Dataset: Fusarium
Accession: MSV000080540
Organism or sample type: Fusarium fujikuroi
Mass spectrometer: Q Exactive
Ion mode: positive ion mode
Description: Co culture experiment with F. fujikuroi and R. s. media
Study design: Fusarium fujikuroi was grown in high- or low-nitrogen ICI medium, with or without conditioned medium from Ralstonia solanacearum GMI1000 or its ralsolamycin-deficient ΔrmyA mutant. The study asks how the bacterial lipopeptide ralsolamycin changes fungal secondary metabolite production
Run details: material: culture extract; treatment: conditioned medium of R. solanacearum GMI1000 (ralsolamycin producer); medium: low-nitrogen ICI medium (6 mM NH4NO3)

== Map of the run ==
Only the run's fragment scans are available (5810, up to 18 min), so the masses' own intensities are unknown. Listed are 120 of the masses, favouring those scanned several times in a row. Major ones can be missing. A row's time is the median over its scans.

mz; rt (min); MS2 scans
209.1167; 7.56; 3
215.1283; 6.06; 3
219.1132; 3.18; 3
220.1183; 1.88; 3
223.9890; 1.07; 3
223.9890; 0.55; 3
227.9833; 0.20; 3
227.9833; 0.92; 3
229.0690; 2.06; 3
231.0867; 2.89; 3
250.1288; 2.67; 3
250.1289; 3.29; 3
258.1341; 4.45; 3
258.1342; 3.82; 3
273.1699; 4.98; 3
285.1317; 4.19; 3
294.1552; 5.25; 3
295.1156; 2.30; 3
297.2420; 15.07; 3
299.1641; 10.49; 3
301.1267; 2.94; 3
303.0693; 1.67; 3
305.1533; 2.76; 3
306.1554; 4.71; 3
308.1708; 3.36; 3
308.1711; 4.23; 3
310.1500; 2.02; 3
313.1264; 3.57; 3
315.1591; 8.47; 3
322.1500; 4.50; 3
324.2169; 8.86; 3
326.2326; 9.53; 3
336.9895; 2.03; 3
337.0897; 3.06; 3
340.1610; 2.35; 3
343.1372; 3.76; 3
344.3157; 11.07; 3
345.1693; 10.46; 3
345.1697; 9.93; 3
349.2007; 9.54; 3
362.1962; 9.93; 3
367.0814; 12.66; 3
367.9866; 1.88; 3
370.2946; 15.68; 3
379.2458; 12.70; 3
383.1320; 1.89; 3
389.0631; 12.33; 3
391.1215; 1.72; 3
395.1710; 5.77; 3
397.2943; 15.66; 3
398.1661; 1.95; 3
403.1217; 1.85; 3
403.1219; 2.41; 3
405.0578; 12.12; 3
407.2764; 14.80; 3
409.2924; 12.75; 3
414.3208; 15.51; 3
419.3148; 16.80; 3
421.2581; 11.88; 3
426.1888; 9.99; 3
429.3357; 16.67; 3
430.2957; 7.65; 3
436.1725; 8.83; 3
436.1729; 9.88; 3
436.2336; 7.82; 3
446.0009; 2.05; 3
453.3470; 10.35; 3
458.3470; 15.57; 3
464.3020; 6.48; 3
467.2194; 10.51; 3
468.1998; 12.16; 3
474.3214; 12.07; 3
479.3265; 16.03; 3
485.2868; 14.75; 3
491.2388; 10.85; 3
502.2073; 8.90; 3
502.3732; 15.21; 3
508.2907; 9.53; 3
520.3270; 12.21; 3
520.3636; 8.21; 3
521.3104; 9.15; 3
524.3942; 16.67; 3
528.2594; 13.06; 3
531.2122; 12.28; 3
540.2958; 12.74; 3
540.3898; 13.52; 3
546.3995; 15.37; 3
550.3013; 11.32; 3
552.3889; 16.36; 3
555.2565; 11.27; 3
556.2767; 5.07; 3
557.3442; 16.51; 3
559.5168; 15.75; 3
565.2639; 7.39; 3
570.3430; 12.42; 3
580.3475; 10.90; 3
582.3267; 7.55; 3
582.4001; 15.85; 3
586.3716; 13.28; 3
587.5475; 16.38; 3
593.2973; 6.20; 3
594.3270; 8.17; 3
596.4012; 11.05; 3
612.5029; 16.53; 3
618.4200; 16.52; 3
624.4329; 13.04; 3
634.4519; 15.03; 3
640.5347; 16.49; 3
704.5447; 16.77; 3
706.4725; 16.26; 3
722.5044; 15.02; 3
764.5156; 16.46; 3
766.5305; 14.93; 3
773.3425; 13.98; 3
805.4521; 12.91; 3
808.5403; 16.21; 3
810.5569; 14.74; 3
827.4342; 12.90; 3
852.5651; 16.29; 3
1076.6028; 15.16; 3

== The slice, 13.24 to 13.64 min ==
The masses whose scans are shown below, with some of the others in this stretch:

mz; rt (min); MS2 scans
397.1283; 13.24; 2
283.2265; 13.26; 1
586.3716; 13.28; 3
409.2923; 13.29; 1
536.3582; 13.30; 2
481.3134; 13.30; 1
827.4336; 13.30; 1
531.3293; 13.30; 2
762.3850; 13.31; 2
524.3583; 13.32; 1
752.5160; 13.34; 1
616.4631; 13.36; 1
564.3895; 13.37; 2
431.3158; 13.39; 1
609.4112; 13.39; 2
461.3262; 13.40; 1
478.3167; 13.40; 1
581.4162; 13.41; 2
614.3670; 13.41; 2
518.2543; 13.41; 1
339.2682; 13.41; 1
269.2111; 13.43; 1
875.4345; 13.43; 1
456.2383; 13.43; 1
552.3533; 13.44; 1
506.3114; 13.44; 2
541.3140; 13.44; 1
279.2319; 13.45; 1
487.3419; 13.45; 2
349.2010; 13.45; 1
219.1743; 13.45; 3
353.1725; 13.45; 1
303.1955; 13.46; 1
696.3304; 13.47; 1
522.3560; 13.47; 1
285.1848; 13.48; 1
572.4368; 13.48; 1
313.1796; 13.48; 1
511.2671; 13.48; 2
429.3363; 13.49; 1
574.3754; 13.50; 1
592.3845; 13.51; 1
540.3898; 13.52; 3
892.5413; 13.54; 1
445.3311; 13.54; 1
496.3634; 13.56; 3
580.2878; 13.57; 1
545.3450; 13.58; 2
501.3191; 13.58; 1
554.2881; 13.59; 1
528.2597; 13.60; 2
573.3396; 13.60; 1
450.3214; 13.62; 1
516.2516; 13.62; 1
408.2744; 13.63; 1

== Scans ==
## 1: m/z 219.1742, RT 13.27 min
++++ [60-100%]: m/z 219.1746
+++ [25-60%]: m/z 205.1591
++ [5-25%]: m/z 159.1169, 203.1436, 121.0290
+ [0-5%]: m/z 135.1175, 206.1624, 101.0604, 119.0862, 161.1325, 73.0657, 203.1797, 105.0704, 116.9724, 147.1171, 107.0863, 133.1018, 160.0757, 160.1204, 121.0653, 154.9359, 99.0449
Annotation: Composition C15H23O+; not identified further.
Ranked candidates for C15H24O2 [M+H-H2O]+:
- 2,6-di-tert-butyl-4-methoxyphenol, COc1cc(C(C)(C)C)c(O)c(C(C)(C)C)c1 12%
- 3,5-Di-tert-butyl-4-hydroxybenzyl alcohol, CC(C)(C)c1cc(CO)cc(C(C)(C)C)c1O 10%
- other 78%
Peak formulas, by exact mass:
- m/z 219.1746 precursor
- m/z 205.1591 C14H21O+ (CH2 lost)
- m/z 203.1436 C14H19O+ (CH4 lost)
- m/z 161.1325 C12H17+ (C3H6O lost)
- m/z 159.1169 C12H15+ (C3H8O lost)
- m/z 147.1171 C11H15+ (C4H8O lost)
- m/z 135.1175 C10H15+ (C5H8O lost)
- m/z 133.1018 C10H13+ (C5H10O lost)
- m/z 119.0862 C9H11+
- m/z 107.0863 C8H11+
- m/z 105.0704 C8H9+
- m/z 73.0657 C4H9O+

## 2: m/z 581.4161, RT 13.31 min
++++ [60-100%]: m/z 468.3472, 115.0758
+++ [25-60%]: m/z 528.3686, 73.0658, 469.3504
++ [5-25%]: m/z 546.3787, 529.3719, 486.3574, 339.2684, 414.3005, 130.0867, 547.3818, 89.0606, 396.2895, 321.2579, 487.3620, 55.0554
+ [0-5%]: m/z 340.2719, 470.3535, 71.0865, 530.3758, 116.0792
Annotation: C32H57N2O7+; most likely C32H53NO7 as [M+NH4]+. No structure assigned.
Peak formulas, by exact mass:
- m/z 546.3787 C32H52NO6+ (H2O + NH3 lost)
- m/z 528.3686 C32H50NO5+ (2 H2O + NH3 lost)
- m/z 486.3574 C30H48NO4+
- m/z 468.3472 C30H46NO3+
- m/z 130.0867 C6H12NO2+
- m/z 115.0758 C6H11O2+
- m/z 73.0658 C4H9O+
- m/z 71.0865 C5H11+
- m/z 55.0554 C4H7+

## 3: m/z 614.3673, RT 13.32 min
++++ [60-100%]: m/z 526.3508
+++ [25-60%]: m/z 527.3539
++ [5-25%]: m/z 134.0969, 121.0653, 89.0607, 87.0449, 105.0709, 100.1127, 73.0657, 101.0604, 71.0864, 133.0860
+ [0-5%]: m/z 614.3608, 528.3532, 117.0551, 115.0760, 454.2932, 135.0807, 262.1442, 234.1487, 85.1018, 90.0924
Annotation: Low-mass fragments fit 134.0969 C9H12N+, 105.0709 C8H9+, 101.0604 C5H9O2+, 100.1127 C6H14N+, 89.0607 C4H9O2+, 87.0449 C4H7O2+, 73.0657 C4H9O+, 71.0864 C5H11+. Possible markers: 89.0607 (polyethylene glycol unit).

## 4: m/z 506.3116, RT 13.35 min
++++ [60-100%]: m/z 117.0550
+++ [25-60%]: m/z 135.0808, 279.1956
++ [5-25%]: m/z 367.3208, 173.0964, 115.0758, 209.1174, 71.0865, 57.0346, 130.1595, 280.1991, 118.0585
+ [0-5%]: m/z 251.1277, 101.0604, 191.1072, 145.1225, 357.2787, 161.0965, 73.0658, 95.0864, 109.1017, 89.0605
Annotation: C28H44NO7+; most likely C28H40O7 as [M+NH4]+. No structure assigned.
Peak formulas, by exact mass:
- m/z 279.1956 C17H27O3+
- m/z 251.1277 C14H19O4+
- m/z 209.1174 C12H17O3+
- m/z 173.0964 C12H13O+
- m/z 117.0550 C5H9O3+
- m/z 115.0758 C6H11O2+
- m/z 71.0865 C5H11+
- m/z 57.0346 C3H5O+

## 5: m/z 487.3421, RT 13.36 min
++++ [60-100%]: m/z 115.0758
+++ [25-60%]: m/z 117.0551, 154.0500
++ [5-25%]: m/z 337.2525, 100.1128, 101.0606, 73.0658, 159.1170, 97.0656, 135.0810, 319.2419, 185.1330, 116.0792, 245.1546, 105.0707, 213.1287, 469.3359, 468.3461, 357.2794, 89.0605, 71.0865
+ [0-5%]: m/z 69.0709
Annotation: Tentative composition C30H47O5+.
Peak formulas, by exact mass:
- m/z 357.2794 C24H37O2+
- m/z 337.2525 C24H33O+
- m/z 245.1546 C16H21O2+
- m/z 213.1287 C15H17O+
- m/z 185.1330 C14H17+
- m/z 159.1170 C12H15+
- m/z 117.0551 C5H9O3+
- m/z 115.0758 C6H11O2+
- m/z 105.0707 C8H9+
- m/z 101.0606 C5H9O2+
- m/z 97.0656 C6H9O+
- m/z 73.0658 C4H9O+
- m/z 71.0865 C5H11+
- m/z 69.0709 C5H9+

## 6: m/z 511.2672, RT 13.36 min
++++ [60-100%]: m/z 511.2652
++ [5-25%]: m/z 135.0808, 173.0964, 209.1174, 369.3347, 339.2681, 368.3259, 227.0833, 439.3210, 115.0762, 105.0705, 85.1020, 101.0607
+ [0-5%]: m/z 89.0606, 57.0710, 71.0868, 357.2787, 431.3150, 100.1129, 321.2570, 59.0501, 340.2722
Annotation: Comes out with scan 4, and the two masses fit one molecule, C28H40O7, as [M+NH4]+ there and [M+Na]+ here. That would make the ion C28H40NaO7+.
Peak formulas, by exact mass:
- m/z 511.2652 precursor
- m/z 209.1174 C12H17O3+
- m/z 173.0964 C12H13O+
- m/z 115.0762 C6H11O2+
- m/z 105.0705 C8H9+
- m/z 101.0607 C5H9O2+
- m/z 85.1020 C6H13+
- m/z 59.0501 C3H7O+
- m/z 57.0710 C4H9+

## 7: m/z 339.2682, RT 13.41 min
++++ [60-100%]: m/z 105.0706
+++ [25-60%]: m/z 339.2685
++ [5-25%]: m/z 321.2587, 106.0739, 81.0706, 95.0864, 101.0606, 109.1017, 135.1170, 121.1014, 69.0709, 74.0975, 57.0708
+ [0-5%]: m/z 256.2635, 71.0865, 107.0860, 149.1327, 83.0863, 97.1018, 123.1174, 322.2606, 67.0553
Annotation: Tentative composition C24H35O+. Possibly formed in the source.
Peak formulas, by exact mass:
- m/z 339.2685 precursor
- m/z 321.2587 C24H33+ (H2O lost)
- m/z 149.1327 C11H17+
- m/z 135.1170 C10H15+
- m/z 121.1014 C9H13+
- m/z 109.1017 C8H13+
- m/z 107.0860 C8H11+
- m/z 105.0706 C8H9+
- m/z 95.0864 C7H11+
- m/z 83.0863 C6H11+
- m/z 81.0706 C6H9+
- m/z 71.0865 C5H11+
- m/z 69.0709 C5H9+
- m/z 57.0708 C4H9+

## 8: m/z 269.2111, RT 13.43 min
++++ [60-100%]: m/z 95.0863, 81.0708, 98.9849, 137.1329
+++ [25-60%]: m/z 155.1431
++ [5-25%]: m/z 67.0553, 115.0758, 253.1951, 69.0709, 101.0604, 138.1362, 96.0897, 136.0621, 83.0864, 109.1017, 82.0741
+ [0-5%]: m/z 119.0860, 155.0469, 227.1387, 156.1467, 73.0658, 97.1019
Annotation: Composition C16H29O3+; not identified further.
Peak formulas, by exact mass:
- m/z 155.1431 C10H19O+
- m/z 137.1329 C10H17+
- m/z 119.0860 C9H11+
- m/z 115.0758 C6H11O2+
- m/z 109.1017 C8H13+
- m/z 101.0604 C5H9O2+
- m/z 95.0863 C7H11+
- m/z 83.0864 C6H11+
- m/z 81.0708 C6H9+
- m/z 69.0709 C5H9+
- m/z 67.0553 C5H7+

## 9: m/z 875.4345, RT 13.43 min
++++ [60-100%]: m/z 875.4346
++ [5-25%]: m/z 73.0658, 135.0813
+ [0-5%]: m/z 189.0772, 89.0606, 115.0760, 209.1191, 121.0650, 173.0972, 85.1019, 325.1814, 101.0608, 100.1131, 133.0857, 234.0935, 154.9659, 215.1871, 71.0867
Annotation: Low-mass fragments fit 115.0760 C6H11O2+, 101.0608 C5H9O2+, 100.1131 C6H14N+, 89.0606 C4H9O2+, 85.1019 C6H13+, 73.0658 C4H9O+. Possible markers: 89.0606 (polyethylene glycol unit).

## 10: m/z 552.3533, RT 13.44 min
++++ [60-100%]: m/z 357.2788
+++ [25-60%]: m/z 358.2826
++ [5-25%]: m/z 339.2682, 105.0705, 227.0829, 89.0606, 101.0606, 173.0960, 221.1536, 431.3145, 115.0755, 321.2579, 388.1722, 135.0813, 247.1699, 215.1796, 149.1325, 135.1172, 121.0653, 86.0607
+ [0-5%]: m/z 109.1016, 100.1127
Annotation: Tentative composition C30H50NO8+.
Peak formulas, by exact mass:
- m/z 357.2788 C24H37O2+
- m/z 339.2682 C24H35O+
- m/z 247.1699 C16H23O2+
- m/z 221.1536 C14H21O2+
- m/z 215.1796 C16H23+
- m/z 173.0960 C12H13O+
- m/z 149.1325 C11H17+
- m/z 135.1172 C10H15+
- m/z 115.0755 C6H11O2+
- m/z 109.1016 C8H13+
- m/z 105.0705 C8H9+
- m/z 101.0606 C5H9O2+

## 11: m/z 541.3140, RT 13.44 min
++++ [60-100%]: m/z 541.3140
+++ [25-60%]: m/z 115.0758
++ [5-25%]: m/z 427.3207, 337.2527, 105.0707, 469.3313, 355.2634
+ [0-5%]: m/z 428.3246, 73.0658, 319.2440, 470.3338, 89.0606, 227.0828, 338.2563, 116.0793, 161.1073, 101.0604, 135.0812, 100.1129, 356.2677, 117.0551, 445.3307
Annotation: C30H46NaO7+; most likely C30H46O7 as [M+Na]+. No structure assigned. Likely class: Benzene and substituted derivatives. Another ion of the same compound would help confirm this.
Peak formulas, by exact mass:
- m/z 541.3140 precursor
- m/z 319.2440 C24H31+
- m/z 117.0551 C5H9O3+
- m/z 115.0758 C6H11O2+
- m/z 105.0707 C8H9+
- m/z 101.0604 C5H9O2+
- m/z 73.0658 C4H9O+

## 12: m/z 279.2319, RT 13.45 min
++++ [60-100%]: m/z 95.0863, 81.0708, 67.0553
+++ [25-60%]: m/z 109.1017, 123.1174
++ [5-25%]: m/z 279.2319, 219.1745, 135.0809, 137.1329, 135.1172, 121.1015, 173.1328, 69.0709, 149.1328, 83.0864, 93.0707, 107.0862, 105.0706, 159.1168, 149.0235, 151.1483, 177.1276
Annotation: Composition C18H31O2+; not identified further. Likely class: Fatty Acyls.
Peak formulas, by exact mass:
- m/z 279.2319 precursor
- m/z 219.1745 C15H23O+ (C3H8O lost)
- m/z 177.1276 C12H17O+
- m/z 151.1483 C11H19+
- m/z 149.1328 C11H17+
- m/z 137.1329 C10H17+
- m/z 135.1172 C10H15+
- m/z 123.1174 C9H15+
- m/z 121.1015 C9H13+
- m/z 109.1017 C8H13+
- m/z 107.0862 C8H11+
- m/z 105.0706 C8H9+
- m/z 95.0863 C7H11+
- m/z 93.0707 C7H9+
- m/z 83.0864 C6H11+
- m/z 81.0708 C6H9+
- m/z 69.0709 C5H9+
- m/z 67.0553 C5H7+

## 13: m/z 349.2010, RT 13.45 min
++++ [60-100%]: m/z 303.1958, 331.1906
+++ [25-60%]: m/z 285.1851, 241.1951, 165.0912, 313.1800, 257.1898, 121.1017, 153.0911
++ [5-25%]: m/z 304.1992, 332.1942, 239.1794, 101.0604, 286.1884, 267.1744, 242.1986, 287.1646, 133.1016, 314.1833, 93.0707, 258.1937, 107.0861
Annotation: C20H29O5+; most likely C20H28O5 as [M+H]+. No structure assigned.
Ranked candidates for C20H28O5 [M+H]+:
- Gibberellin A53, C=C1CC23CC1(O)CCC2C1(C)CCCC(C)(C(=O)O)C1C3C(=O)O 9%
- C=C1CC23CC1CCC2C1(CO)CCCC(C)(C(=O)O)C1C3C(=O)O 7%
- C=C1CC2(C=O)CC1CCC2C1(C)CCCC(C)(C(=O)O)C1C(=O)O 3%
- other 81%
Peak formulas, by exact mass:
- m/z 331.1906 C20H27O4+ (H2O lost)
- m/z 313.1800 C20H25O3+ (2 H2O lost)
- m/z 303.1958 C19H27O3+ (CH2O2 lost)
- m/z 287.1646 C18H23O3+ (C2H6O2 lost)
- m/z 285.1851 C19H25O2+ (CH2O2 + H2O lost)
- m/z 267.1744 C19H23O+
- m/z 257.1898 C18H25O+ (C2H4O4 lost)
- m/z 241.1951 C18H25+
- m/z 239.1794 C18H23+
- m/z 165.0912 C10H13O2+
- m/z 153.0911 C9H13O2+
- m/z 133.1016 C10H13+
- m/z 121.1017 C9H13+
- m/z 107.0861 C8H11+
- m/z 101.0604 C5H9O2+
- m/z 93.0707 C7H9+

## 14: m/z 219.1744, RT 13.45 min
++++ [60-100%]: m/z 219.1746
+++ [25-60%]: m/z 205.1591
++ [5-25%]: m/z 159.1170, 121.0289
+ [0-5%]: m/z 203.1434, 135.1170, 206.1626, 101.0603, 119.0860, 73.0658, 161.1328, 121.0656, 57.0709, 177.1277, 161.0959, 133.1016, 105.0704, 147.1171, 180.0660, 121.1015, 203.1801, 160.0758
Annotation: Composition C15H23O+; not identified further.
Ranked candidates for C15H24O2 [M+H-H2O]+:
- 2,6-di-tert-butyl-4-methoxyphenol, COc1cc(C(C)(C)C)c(O)c(C(C)(C)C)c1 12%
- 3,5-Di-tert-butyl-4-hydroxybenzyl alcohol, CC(C)(C)c1cc(CO)cc(C(C)(C)C)c1O 10%
- other 78%
Peak formulas, by exact mass:
- m/z 219.1746 precursor
- m/z 205.1591 C14H21O+ (CH2 lost)
- m/z 203.1434 C14H19O+ (CH4 lost)
- m/z 177.1277 C12H17O+ (C3H6 lost)
- m/z 161.1328 C12H17+ (C3H6O lost)
- m/z 161.0959 C11H13O+ (C4H10 lost)
- m/z 159.1170 C12H15+ (C3H8O lost)
- m/z 147.1171 C11H15+ (C4H8O lost)
- m/z 135.1170 C10H15+ (C5H8O lost)
- m/z 133.1016 C10H13+ (C5H10O lost)
- m/z 121.1015 C9H13+ (C6H10O lost)
- m/z 119.0860 C9H11+
- m/z 105.0704 C8H9+
- m/z 73.0658 C4H9O+
- m/z 57.0709 C4H9+

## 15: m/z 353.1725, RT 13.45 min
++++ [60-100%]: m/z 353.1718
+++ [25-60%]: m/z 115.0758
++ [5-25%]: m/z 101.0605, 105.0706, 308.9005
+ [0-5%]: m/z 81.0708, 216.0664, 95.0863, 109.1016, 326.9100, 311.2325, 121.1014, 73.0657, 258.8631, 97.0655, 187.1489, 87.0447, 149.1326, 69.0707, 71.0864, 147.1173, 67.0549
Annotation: Tentative composition C20H26NaO4+.
Peak formulas, by exact mass:
- m/z 353.1718 precursor
- m/z 187.1489 C14H19+
- m/z 149.1326 C11H17+
- m/z 147.1173 C11H15+
- m/z 121.1014 C9H13+
- m/z 115.0758 C6H11O2+
- m/z 109.1016 C8H13+
- m/z 105.0706 C8H9+
- m/z 101.0605 C5H9O2+
- m/z 97.0655 C6H9O+
- m/z 95.0863 C7H11+
- m/z 87.0447 C4H7O2+
- m/z 81.0708 C6H9+
- m/z 73.0657 C4H9O+
- m/z 71.0864 C5H11+
- m/z 69.0707 C5H9+
- m/z 67.0549 C5H7+

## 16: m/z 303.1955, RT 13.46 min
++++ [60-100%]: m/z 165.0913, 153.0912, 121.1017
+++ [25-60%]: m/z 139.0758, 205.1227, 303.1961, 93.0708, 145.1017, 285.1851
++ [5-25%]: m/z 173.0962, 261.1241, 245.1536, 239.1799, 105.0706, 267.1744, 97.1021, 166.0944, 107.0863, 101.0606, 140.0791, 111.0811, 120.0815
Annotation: The ion is best explained as C19H27O3+.
Peak formulas, by exact mass:
- m/z 303.1961 precursor
- m/z 285.1851 C19H25O2+ (H2O lost)
- m/z 267.1744 C19H23O+ (2 H2O lost)
- m/z 245.1536 C16H21O2+ (C3H6O lost)
- m/z 239.1799 C18H23+ (CH2O2 + H2O lost)
- m/z 205.1227 C13H17O2+ (C6H10O lost)
- m/z 173.0962 C12H13O+
- m/z 165.0913 C10H13O2+
- m/z 153.0912 C9H13O2+
- m/z 145.1017 C11H13+
- m/z 139.0758 C8H11O2+
- m/z 121.1017 C9H13+
- m/z 111.0811 C7H11O+
- m/z 107.0863 C8H11+
- m/z 105.0706 C8H9+
- m/z 101.0606 C5H9O2+
- m/z 97.1021 C7H13+
- m/z 93.0708 C7H9+

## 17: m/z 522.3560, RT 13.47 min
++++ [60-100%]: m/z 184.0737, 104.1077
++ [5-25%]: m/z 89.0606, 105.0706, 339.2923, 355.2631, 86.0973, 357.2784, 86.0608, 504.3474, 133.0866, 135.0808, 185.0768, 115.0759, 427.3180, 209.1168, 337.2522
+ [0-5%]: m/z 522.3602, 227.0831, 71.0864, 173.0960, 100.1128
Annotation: [M+H]+ of LPC 18:1, C26H52NO7P (rule-based lipid annotation). The chain is known only by its carbons and double bonds.
Peak formulas, by exact mass:
- m/z 522.3602 precursor
- m/z 504.3474 C26H51NO6P+ (H2O lost)
- m/z 427.3180 C21H48O6P+ (C5H5NO lost)
- m/z 357.2784 C24H37O2+
- m/z 337.2522 C17H38O4P+
- m/z 227.0831 C11H16O3P+
- m/z 209.1168 C12H17O3+
- m/z 184.0737 C5H15NO4P+
- m/z 173.0960 C12H13O+
- m/z 115.0759 C6H11O2+
- m/z 105.0706 C8H9+
- m/z 104.1077 C5H14NO+
- m/z 100.1128 C6H14N+
- m/z 86.0973 C5H12N+
- m/z 86.0608 C4H8NO+
- m/z 71.0864 C5H11+

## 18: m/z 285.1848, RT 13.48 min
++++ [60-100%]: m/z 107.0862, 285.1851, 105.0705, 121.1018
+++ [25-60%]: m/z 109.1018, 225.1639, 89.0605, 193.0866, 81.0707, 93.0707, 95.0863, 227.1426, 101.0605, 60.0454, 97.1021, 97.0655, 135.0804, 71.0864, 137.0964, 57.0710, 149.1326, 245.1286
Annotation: Precursor loses C2H4O2 to 225.1639. Low-mass fragments fit 149.1326 C11H17+, 121.1018 C9H13+, 109.1018 C8H13+, 107.0862 C8H11+, 105.0705 C8H9+, 101.0605 C5H9O2+, 97.1021 C7H13+, 97.0655 C6H9O+, 95.0863 C7H11+, 93.0707 C7H9+, 89.0605 C4H9O2+, 81.0707 C6H9+, 71.0864 C5H11+, 60.0454 C2H6NO+. Possible markers: 89.0605 (polyethylene glycol unit).

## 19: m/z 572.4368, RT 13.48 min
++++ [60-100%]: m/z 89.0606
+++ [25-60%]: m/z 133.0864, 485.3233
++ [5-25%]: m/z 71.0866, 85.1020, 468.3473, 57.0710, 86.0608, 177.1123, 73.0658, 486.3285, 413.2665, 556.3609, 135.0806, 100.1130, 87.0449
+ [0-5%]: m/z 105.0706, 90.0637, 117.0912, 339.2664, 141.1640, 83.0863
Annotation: C28H62NO10+; most likely C28H58O10 as [M+NH4]+. No structure assigned. Likely class: Organooxygen compounds.
Ranked candidates for C28H58O10 [M+NH4]+:
- CCCCCCCCCCOCCOCCOCCOCCOCCOCCOCCOCCOCCO 53%
- CC(C)CCCCCCCOCCOCCOCCOCCOCCOCCOCCOCCOCCO 4%
- other 43%
Peak formulas, by exact mass:
- m/z 468.3473 C27H48O6+•
- m/z 177.1123 C8H17O4+
- m/z 141.1640 C10H21+
- m/z 133.0864 C6H13O3+
- m/z 117.0912 C6H13O2+
- m/z 105.0706 C8H9+
- m/z 89.0606 C4H9O2+
- m/z 87.0449 C4H7O2+
- m/z 85.1020 C6H13+
- m/z 73.0658 C4H9O+
- m/z 71.0866 C5H11+
- m/z 57.0710 C4H9+

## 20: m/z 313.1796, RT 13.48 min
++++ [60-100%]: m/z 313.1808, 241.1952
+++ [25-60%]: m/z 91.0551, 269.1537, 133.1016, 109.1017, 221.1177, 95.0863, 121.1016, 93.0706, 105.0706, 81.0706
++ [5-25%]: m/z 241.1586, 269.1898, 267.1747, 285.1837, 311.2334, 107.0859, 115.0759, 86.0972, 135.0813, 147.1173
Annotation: Appears at about the same time as scan 13, and the two masses fit one molecule, C20H28O5, as [M+H]+ there and [M+H-2H2O]+ here. So this ion is probably C20H25O3+.
Peak formulas, by exact mass:
- m/z 313.1808 precursor
- m/z 269.1898 C19H25O+ (CO2 lost)
- m/z 269.1537 C18H21O2+ (C2H4O lost)
- m/z 267.1747 C19H23O+ (CH2O2 lost)
- m/z 241.1952 C18H25+ (C2O3 lost)
- m/z 241.1586 C17H21O+ (C3H4O2 lost)
- m/z 221.1177 C13H17O3+ (C7H8 lost)
- m/z 147.1173 C11H15+
- m/z 133.1016 C10H13+
- m/z 121.1016 C9H13+
- m/z 115.0759 C6H11O2+
- m/z 109.1017 C8H13+
- m/z 107.0859 C8H11+
- m/z 105.0706 C8H9+
- m/z 95.0863 C7H11+
- m/z 93.0706 C7H9+
- m/z 91.0551 C7H7+
- m/z 81.0706 C6H9+

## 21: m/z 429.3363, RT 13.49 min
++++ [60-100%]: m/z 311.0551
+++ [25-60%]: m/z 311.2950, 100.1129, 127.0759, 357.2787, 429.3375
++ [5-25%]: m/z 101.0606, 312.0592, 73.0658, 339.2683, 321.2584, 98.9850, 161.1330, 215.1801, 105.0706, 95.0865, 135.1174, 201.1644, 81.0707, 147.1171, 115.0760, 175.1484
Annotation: Composition C28H45O3+; not identified further. Likely class: Steroids and steroid derivatives.
Peak formulas, by exact mass:
- m/z 429.3375 precursor
- m/z 357.2787 C24H37O2+ (C4H8O lost)
- m/z 339.2683 C24H35O+ (C4H10O2 lost)
- m/z 311.2950 C20H39O2+
- m/z 215.1801 C16H23+
- m/z 201.1644 C15H21+
- m/z 175.1484 C13H19+
- m/z 161.1330 C12H17+
- m/z 147.1171 C11H15+
- m/z 135.1174 C10H15+
- m/z 127.0759 C7H11O2+
- m/z 115.0760 C6H11O2+
- m/z 105.0706 C8H9+
- m/z 101.0606 C5H9O2+
- m/z 95.0865 C7H11+
- m/z 81.0707 C6H9+
- m/z 73.0658 C4H9O+

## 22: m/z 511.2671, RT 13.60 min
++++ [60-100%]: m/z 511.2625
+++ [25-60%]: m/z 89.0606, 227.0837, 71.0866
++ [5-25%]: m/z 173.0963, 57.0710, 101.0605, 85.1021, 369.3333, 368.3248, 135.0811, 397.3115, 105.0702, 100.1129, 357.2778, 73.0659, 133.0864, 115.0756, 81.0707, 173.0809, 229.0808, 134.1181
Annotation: This mass peaks at the same time as that of scan 4, and the two masses fit one molecule, C28H40O7, as [M+NH4]+ there and [M+Na]+ here. Going by this scan only: Low-mass fragments fit 134.1181 C6H16NO2+, 133.0864 C6H13O3+, 105.0702 C8H9+, 101.0605 C5H9O2+, 100.1129 C6H14N+, 89.0606 C4H9O2+, 85.1021 C6H13+, 81.0707 C6H9+, 73.0659 C4H9O+, 71.0866 C5H11+. Possible markers: 133.0864 (polyethylene glycol unit), 89.0606 (polyethylene glycol unit).

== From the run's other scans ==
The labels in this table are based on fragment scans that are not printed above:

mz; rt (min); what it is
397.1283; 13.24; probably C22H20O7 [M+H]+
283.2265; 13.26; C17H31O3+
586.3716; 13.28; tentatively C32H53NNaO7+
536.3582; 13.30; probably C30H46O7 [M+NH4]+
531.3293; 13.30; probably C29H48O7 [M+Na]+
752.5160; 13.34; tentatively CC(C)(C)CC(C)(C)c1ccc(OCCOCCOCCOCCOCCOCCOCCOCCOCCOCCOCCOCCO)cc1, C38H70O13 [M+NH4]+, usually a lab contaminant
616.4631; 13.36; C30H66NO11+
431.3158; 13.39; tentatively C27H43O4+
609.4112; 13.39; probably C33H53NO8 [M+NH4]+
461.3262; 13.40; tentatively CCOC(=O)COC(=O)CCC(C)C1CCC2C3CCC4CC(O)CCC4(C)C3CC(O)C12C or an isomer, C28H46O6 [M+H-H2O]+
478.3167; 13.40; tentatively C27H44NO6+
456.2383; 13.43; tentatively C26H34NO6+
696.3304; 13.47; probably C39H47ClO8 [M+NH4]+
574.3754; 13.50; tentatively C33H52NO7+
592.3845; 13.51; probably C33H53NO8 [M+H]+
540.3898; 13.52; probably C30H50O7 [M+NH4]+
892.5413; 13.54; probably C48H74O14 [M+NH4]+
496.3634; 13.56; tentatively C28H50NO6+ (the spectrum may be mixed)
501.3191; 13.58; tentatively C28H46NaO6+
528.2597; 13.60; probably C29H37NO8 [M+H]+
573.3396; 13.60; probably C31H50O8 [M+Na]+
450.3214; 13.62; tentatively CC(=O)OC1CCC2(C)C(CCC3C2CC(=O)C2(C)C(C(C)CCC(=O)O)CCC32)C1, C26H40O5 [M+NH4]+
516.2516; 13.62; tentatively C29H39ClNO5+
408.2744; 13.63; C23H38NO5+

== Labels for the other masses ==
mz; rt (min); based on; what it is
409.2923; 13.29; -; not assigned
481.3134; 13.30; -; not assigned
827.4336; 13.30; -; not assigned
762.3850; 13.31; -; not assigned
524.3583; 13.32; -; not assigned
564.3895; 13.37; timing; probably [M+H]+ of the molecule that gives 581.4162 (C32H53NO7)
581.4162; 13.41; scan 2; probably C32H53NO7 [M+NH4]+
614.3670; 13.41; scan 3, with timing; probably [M+Na]+ of the molecule that gives 609.4112 (C33H53NO8)
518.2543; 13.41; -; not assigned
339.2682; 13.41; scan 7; tentatively C24H35O+
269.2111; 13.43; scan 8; C16H29O3+
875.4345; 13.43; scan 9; not assigned
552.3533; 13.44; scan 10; tentatively C30H50NO8+
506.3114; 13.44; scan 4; probably C28H40O7 [M+NH4]+
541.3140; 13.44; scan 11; probably C30H46O7 [M+Na]+
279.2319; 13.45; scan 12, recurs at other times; C18H31O2+ (perhaps background, or a peak's tail)
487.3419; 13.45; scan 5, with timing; probably [M+H-2H2O]+ of the molecule that gives 540.3898 (C30H50O7)
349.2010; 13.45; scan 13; probably C20H28O5 [M+H]+
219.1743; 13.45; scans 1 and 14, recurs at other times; C15H23O+ (perhaps background, or a peak's tail)
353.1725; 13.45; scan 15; tentatively C20H26NaO4+
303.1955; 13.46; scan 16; C19H27O3+
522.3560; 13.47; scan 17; LPC 18:1, C26H52NO7P [M+H]+
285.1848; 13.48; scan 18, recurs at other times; not assigned (perhaps background, or a peak's tail)
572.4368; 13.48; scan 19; probably C28H58O10 [M+NH4]+
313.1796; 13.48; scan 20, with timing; probably [M+H-2H2O]+ of the molecule that gives 349.2010 (C20H28O5)
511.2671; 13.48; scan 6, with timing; probably [M+Na]+ of the molecule that gives 506.3114 (C28H40O7)
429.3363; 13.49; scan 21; C28H45O3+
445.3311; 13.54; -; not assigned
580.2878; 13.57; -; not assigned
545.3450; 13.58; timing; probably [M+Na]+ of the molecule that gives 540.3898 (C30H50O7)
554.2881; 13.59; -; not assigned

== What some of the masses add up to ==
- At 13.39 min, 2 masses probably come from one molecule, C33H53NO8: 609.4112 [M+NH4]+ and 614.3670 [M+Na]+.
- At 13.41 min, 2 masses probably come from one molecule, C32H53NO7: 581.4162 [M+NH4]+ and 564.3895 [M+H]+.
- At 13.44 min, 2 masses probably come from one molecule, C28H40O7: 506.3114 [M+NH4]+ and 511.2671 [M+Na]+.
- At 13.45 min, 2 masses probably come from one molecule, C20H28O5: 349.2010 [M+H]+ and 313.1796 [M+H-2H2O]+.
- At 13.52 min, 3 masses probably come from one molecule, C30H50O7: 540.3898 [M+NH4]+, 545.3450 [M+Na]+ and 487.3419 [M+H-2H2O]+.